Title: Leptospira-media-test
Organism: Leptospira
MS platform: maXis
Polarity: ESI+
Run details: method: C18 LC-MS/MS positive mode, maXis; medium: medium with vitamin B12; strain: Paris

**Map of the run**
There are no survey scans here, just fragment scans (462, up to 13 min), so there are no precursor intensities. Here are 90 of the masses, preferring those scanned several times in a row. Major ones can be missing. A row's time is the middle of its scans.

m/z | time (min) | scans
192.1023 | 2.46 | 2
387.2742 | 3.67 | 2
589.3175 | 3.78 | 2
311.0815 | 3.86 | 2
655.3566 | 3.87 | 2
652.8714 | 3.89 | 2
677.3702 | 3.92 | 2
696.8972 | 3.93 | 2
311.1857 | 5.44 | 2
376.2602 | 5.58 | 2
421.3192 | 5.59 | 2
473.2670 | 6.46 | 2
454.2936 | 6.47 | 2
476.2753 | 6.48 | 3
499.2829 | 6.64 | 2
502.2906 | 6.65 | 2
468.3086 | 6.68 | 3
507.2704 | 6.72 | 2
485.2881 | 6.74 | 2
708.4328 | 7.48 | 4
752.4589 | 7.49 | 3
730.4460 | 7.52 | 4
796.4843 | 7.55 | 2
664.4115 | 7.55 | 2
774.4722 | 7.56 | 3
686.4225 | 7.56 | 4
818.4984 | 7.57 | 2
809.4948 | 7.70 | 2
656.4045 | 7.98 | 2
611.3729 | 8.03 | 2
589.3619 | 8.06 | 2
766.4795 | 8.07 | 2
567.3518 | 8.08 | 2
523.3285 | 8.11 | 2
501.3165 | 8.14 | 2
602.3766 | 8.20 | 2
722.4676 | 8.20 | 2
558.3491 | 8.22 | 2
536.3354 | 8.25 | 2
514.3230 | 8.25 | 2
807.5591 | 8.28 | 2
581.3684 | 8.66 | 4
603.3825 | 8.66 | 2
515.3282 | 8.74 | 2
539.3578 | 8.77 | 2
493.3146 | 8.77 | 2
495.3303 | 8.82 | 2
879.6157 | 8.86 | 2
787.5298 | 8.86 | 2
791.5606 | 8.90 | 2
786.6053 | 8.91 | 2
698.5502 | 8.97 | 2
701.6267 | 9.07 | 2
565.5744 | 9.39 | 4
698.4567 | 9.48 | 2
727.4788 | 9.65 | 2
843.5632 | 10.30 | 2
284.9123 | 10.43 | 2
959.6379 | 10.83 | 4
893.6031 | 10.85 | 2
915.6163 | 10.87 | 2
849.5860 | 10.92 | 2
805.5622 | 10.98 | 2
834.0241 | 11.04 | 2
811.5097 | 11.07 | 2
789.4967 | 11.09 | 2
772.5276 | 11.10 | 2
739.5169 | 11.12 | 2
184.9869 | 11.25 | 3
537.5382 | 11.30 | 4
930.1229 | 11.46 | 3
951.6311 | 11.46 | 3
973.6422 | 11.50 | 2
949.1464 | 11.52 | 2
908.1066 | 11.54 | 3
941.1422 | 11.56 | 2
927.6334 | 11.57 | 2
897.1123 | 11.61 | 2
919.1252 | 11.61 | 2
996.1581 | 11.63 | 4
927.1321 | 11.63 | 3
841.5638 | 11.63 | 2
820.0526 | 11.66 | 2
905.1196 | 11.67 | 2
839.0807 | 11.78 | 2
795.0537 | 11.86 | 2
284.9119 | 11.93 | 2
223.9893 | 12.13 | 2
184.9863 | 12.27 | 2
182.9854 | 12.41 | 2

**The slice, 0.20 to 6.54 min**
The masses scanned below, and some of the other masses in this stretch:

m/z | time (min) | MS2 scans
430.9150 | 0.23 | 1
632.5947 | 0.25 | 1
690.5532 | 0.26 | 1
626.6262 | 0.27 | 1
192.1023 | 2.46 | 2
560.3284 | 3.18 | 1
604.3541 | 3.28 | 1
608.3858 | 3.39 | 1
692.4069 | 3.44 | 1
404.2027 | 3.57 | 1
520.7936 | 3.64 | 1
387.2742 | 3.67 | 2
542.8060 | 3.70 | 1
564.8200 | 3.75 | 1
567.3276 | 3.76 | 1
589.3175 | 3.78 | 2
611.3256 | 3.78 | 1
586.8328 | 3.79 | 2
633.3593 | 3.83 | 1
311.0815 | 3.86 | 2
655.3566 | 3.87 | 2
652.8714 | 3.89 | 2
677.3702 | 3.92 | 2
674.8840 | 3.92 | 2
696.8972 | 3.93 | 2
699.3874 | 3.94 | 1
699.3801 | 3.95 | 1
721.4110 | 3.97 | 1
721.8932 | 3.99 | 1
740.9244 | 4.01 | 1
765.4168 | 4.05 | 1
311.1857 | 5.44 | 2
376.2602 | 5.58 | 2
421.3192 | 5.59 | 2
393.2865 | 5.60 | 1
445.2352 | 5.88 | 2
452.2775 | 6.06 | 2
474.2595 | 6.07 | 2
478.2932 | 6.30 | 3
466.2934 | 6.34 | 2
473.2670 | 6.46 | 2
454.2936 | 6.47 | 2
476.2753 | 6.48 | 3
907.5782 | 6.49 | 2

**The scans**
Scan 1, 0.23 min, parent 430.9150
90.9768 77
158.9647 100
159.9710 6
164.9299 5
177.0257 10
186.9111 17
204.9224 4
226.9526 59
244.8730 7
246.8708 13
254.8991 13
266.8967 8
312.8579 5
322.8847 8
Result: Likely salt cluster ion.

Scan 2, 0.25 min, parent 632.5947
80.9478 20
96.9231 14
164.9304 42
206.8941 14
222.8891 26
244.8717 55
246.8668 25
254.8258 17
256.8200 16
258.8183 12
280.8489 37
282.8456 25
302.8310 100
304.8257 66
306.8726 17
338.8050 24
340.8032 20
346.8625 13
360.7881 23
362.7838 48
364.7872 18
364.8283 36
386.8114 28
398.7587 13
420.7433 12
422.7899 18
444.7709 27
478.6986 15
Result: Likely inorganic or metal-containing ion.

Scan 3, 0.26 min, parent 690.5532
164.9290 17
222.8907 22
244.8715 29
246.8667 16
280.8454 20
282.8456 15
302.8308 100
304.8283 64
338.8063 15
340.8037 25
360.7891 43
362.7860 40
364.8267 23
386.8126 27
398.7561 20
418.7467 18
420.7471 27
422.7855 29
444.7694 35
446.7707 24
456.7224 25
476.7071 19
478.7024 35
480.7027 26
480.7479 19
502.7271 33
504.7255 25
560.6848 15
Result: Likely inorganic or metal-containing ion.

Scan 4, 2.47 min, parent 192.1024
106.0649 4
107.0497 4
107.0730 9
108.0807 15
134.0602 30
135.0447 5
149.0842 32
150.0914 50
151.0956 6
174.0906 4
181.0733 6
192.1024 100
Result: Composition C11H14NO2+; not identified further. Class: Pyridines and derivatives.
Peak formulas, by exact mass:
  192.1024 C11H14NO2+ (precursor)
  174.0906 C11H12NO+
  150.0914 C9H12NO+
  149.0842 C9H11NO+•
  135.0447 C8H7O2+
  134.0602 C8H8NO+
  108.0807 C7H10N+
  107.0730 C7H9N+•
  107.0497 C7H7O+
  106.0649 C7H8N+

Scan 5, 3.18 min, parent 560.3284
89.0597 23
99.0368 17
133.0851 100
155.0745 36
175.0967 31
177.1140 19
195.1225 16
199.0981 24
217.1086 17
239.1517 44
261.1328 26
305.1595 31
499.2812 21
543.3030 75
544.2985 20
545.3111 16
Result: Best ion formula, uncertain: C24H50NO13+.
Peak formulas, by exact mass:
  544.2985 C23H46NO13+
  543.3030 C24H47O13+
  305.1595 C14H25O7+
  261.1328 C12H21O6+
  239.1517 C13H21NO3+•
  217.1086 C13H15NO2+•
  199.0981 C13H13NO+•
  195.1225 C8H19O5+
  177.1140 C11H15NO+•
  175.0967 C8H15O4+
  89.0597 C4H9O2+

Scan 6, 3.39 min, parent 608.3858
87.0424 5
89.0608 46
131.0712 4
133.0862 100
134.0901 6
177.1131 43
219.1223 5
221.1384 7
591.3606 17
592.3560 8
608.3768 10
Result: Likely HO-PEG13-OH, OCCOCCOCCOCCOCCOCCOCCOCCOCCOCCOCCOCCOCCO (C26H54O14, [M+NH4]+). Class: Organooxygen compounds.
Structure candidates for C26H54O14 [M+NH4]+, most likely first:
  HO-PEG13-OH, OCCOCCOCCOCCOCCOCCOCCOCCOCCOCCOCCOCCOCCO: 0.84
  other: 0.16
Peak formulas, by exact mass:
  592.3560 C25H54NO14+
  591.3606 C26H55O14+
  221.1384 C10H21O5+ from *CCOCCOCCOCCOCCO
  219.1223 C10H19O5+
  177.1131 C8H17O4+ from *CCOCCOCCOCCO

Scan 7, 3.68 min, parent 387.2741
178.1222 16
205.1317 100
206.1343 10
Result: Composition C20H36N4NaO2+; not identified further.
Peak formulas, by exact mass:
  205.1317 C10H18N2NaO+
  178.1222 C11H16NO+

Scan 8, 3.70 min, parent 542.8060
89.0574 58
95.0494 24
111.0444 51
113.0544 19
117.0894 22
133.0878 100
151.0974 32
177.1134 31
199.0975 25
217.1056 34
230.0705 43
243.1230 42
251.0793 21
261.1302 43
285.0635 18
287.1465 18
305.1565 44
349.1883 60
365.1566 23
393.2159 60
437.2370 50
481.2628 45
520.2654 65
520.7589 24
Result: Fragments with one fitting formula: 111.0444 C6H7O2+, 95.0494 C6H7O+.

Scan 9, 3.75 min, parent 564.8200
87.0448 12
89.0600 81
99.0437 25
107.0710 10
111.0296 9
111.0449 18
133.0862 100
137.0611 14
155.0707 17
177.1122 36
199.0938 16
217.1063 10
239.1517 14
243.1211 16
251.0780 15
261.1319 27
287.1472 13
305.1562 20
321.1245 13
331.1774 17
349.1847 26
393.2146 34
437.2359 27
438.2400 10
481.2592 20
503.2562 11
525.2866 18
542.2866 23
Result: Fragments with one fitting formula: 155.0707 C8H11O3+, 111.0449 C6H7O2+, 107.0710 C4H11O3+, 89.0600 C4H9O2+, 87.0448 C4H7O2+. Commonly read as 89.0600 (polyethylene glycol unit), though other structures fit.

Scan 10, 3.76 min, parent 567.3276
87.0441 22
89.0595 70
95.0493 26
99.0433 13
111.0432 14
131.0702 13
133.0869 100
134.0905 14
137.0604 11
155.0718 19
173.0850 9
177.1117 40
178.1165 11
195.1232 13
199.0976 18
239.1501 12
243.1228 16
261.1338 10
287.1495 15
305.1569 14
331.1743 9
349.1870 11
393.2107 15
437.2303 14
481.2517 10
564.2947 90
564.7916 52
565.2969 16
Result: Fragments with one fitting formula: 137.0604 C8H9O2+, 95.0493 C6H7O+, 89.0595 C4H9O2+, 87.0441 C4H7O2+. Commonly read as 89.0595 (polyethylene glycol unit), though other structures fit.

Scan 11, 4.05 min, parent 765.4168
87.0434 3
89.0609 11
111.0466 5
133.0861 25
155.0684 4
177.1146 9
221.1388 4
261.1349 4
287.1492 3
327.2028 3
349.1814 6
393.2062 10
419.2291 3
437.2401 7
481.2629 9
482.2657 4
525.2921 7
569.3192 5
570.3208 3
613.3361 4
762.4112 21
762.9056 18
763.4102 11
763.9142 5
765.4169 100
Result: Fragments with one fitting formula: 87.0434 C4H7O2+.

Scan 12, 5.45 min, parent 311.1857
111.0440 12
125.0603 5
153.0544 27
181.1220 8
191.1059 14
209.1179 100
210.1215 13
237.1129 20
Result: Ion C17H27O5+, likely [M+H]+ of C17H26O5; structure open.
Peak formulas, by exact mass:
  237.1129 C13H17O4+
  209.1179 C12H17O3+
  191.1059 C12H15O2+
  181.1220 C11H17O2+
  153.0544 C8H9O3+
  125.0603 C7H9O2+
  111.0440 C6H7O2+

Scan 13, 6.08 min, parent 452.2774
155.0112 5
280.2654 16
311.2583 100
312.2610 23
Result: [M+H]+ of LPE 16:1, C21H42NO7P (rule-based lipid annotation).
Peak formulas, by exact mass:
  311.2583 C19H35O3+
  155.0112 C3H8O5P+

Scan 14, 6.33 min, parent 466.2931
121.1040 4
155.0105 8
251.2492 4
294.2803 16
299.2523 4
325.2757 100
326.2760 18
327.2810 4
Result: Fragments are those of a lysophosphatidylethanolamine. Mass fits LPE 17:1, C22H44NO7P, as [M+H]+.
Peak formulas, by exact mass:
  294.2803 C19H36NO+
  155.0105 C3H8O5P+

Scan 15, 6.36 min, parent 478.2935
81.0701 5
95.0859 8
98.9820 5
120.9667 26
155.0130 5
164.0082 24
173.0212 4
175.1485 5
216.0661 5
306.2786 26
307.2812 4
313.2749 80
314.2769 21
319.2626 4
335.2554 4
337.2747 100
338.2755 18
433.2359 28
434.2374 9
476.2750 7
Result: Level 3: LPE 18:2 | C23H44NO7P | [M+H]+.
Peak formulas, by exact mass:
  433.2359 C21H38O7P+
  337.2747 C21H37O3+
  319.2626 C21H35O2+
  313.2749 C19H37O3+
  306.2786 C20H36NO+
  216.0661 C12H10NO3+
  175.1485 C13H19+
  173.0212 C3H10O6P+
  95.0859 C7H11+
  81.0701 C6H9+

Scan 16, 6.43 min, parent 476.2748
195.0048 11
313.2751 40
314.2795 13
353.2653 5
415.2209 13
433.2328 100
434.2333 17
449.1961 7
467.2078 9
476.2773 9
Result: Tentative: LPE 16:0 (C21H44NO7P, [M+Na]+). (lysophosphatidylethanolamine).
Peak formulas, by exact mass:
  476.2773 C21H44NNaO7P+ (precursor)
  433.2328 C19H39NaO7P+
  415.2209 C19H37NaO6P+
  353.2653 C19H38NaO4+
  313.2751 C19H37O3+

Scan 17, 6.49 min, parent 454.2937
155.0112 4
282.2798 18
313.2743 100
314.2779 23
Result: Comes out with scan 16, and together they fit one molecule, C21H44NO7P, as [M+Na]+ there and [M+H]+ here. [M+H]+ of LPE 16:0, C21H44NO7P (rule-based lipid annotation).
Peak formulas, by exact mass:
  313.2743 C19H37O3+
  282.2798 C18H36NO+
  155.0112 C3H8O5P+

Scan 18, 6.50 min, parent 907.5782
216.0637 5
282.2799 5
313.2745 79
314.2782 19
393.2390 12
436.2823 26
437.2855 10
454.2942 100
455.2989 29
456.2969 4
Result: Comes out with scan 17, and together they fit one molecule, C21H44NO7P, as [M+H]+ there and [2M+H]+ here. The ion is then C42H89N2O14P2+.
Peak formulas, by exact mass:
  313.2745 C19H37O3+
  282.2799 C18H36NO+
  216.0637 C5H15NO6P+

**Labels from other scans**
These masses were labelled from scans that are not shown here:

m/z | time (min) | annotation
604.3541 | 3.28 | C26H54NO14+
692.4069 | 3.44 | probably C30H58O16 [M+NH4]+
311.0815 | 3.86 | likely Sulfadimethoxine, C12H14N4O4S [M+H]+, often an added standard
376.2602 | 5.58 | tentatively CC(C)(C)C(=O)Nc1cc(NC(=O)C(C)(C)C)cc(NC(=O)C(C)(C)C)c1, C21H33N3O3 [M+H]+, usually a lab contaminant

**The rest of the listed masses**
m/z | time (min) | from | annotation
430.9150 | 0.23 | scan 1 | probably a salt cluster ion
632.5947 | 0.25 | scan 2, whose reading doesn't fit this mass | unlabelled
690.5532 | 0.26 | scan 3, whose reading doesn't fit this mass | unlabelled
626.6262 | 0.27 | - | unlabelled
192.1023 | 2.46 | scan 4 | C11H14NO2+
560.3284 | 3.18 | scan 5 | tentatively C24H50NO13+
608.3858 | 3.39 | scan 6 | likely HO-PEG13-OH, C26H54O14 [M+NH4]+, usually a lab contaminant
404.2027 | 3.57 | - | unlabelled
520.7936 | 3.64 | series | likely an ethoxylated polymer, one of a series 44.026 Da apart in neutral mass
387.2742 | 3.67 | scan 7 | C20H36N4NaO2+
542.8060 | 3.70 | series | likely an ethoxylated polymer, one of a series 44.026 Da apart in neutral mass
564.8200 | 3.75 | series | likely an ethoxylated polymer, one of a series 44.026 Da apart in neutral mass
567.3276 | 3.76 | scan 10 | unlabelled
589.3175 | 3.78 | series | likely an ethoxylated polymer, one of a series 44.026 Da apart in neutral mass
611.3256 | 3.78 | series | likely an ethoxylated polymer, one of a series 44.026 Da apart in neutral mass
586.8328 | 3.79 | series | likely an ethoxylated polymer, one of a series 44.026 Da apart in neutral mass
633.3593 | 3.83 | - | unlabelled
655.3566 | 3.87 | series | likely an ethoxylated polymer, one of a series 44.026 Da apart in neutral mass
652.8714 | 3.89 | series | likely an ethoxylated polymer, one of a series 44.026 Da apart in neutral mass
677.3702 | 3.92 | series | likely an ethoxylated polymer, one of a series 44.026 Da apart in neutral mass
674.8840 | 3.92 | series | likely an ethoxylated polymer, one of a series 44.026 Da apart in neutral mass
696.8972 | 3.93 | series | likely an ethoxylated polymer, one of a series 44.026 Da apart in neutral mass
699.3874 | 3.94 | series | likely an ethoxylated polymer, one of a series 44.026 Da apart in neutral mass
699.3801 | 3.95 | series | likely an ethoxylated polymer, one of a series 44.026 Da apart in neutral mass
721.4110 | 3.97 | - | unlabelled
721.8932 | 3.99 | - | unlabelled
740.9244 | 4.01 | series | likely an ethoxylated polymer, one of a series 44.026 Da apart in neutral mass
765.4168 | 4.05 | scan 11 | unlabelled
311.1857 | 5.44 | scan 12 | probably C17H26O5 [M+H]+
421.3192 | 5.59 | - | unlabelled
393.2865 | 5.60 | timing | probably [M+NH4]+ of the molecule that gives 376.2602 (C21H33N3O3), usually a lab contaminant
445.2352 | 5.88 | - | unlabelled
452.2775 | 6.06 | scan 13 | LPE 16:1, C21H42NO7P [M+H]+
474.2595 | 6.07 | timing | probably [M+Na]+ of the molecule that gives 452.2775 (LPE 16:1)
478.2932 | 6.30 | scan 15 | LPE 18:2, C23H44NO7P [M+H]+
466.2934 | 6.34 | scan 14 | LPE 17:1, C22H44NO7P [M+H]+
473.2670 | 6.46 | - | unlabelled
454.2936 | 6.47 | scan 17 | LPE 16:0, C21H44NO7P [M+H]+
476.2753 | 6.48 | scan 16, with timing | probably [M+Na]+ of the molecule that gives 454.2936 (LPE 16:0)
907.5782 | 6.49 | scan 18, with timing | probably [2M+H]+ of the molecule that gives 454.2936 (LPE 16:0)

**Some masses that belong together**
- At 5.58 min, 2 masses probably come from one molecule, tentatively CC(C)(C)C(=O)Nc1cc(NC(=O)C(C)(C)C)cc(NC(=O)C(C)(C)C)c1 (C21H33N3O3), usually a lab contaminant: 376.2602 [M+H]+ and 393.2865 [M+NH4]+.
- At 6.06 min, 2 masses probably come from one molecule, LPE 16:1 (C21H42NO7P): 452.2775 [M+H]+ and 474.2595 [M+Na]+.
- At 6.47 min, 3 masses probably come from one molecule, LPE 16:0 (C21H44NO7P): 454.2936 [M+H]+, 476.2753 [M+Na]+ and 907.5782 [2M+H]+.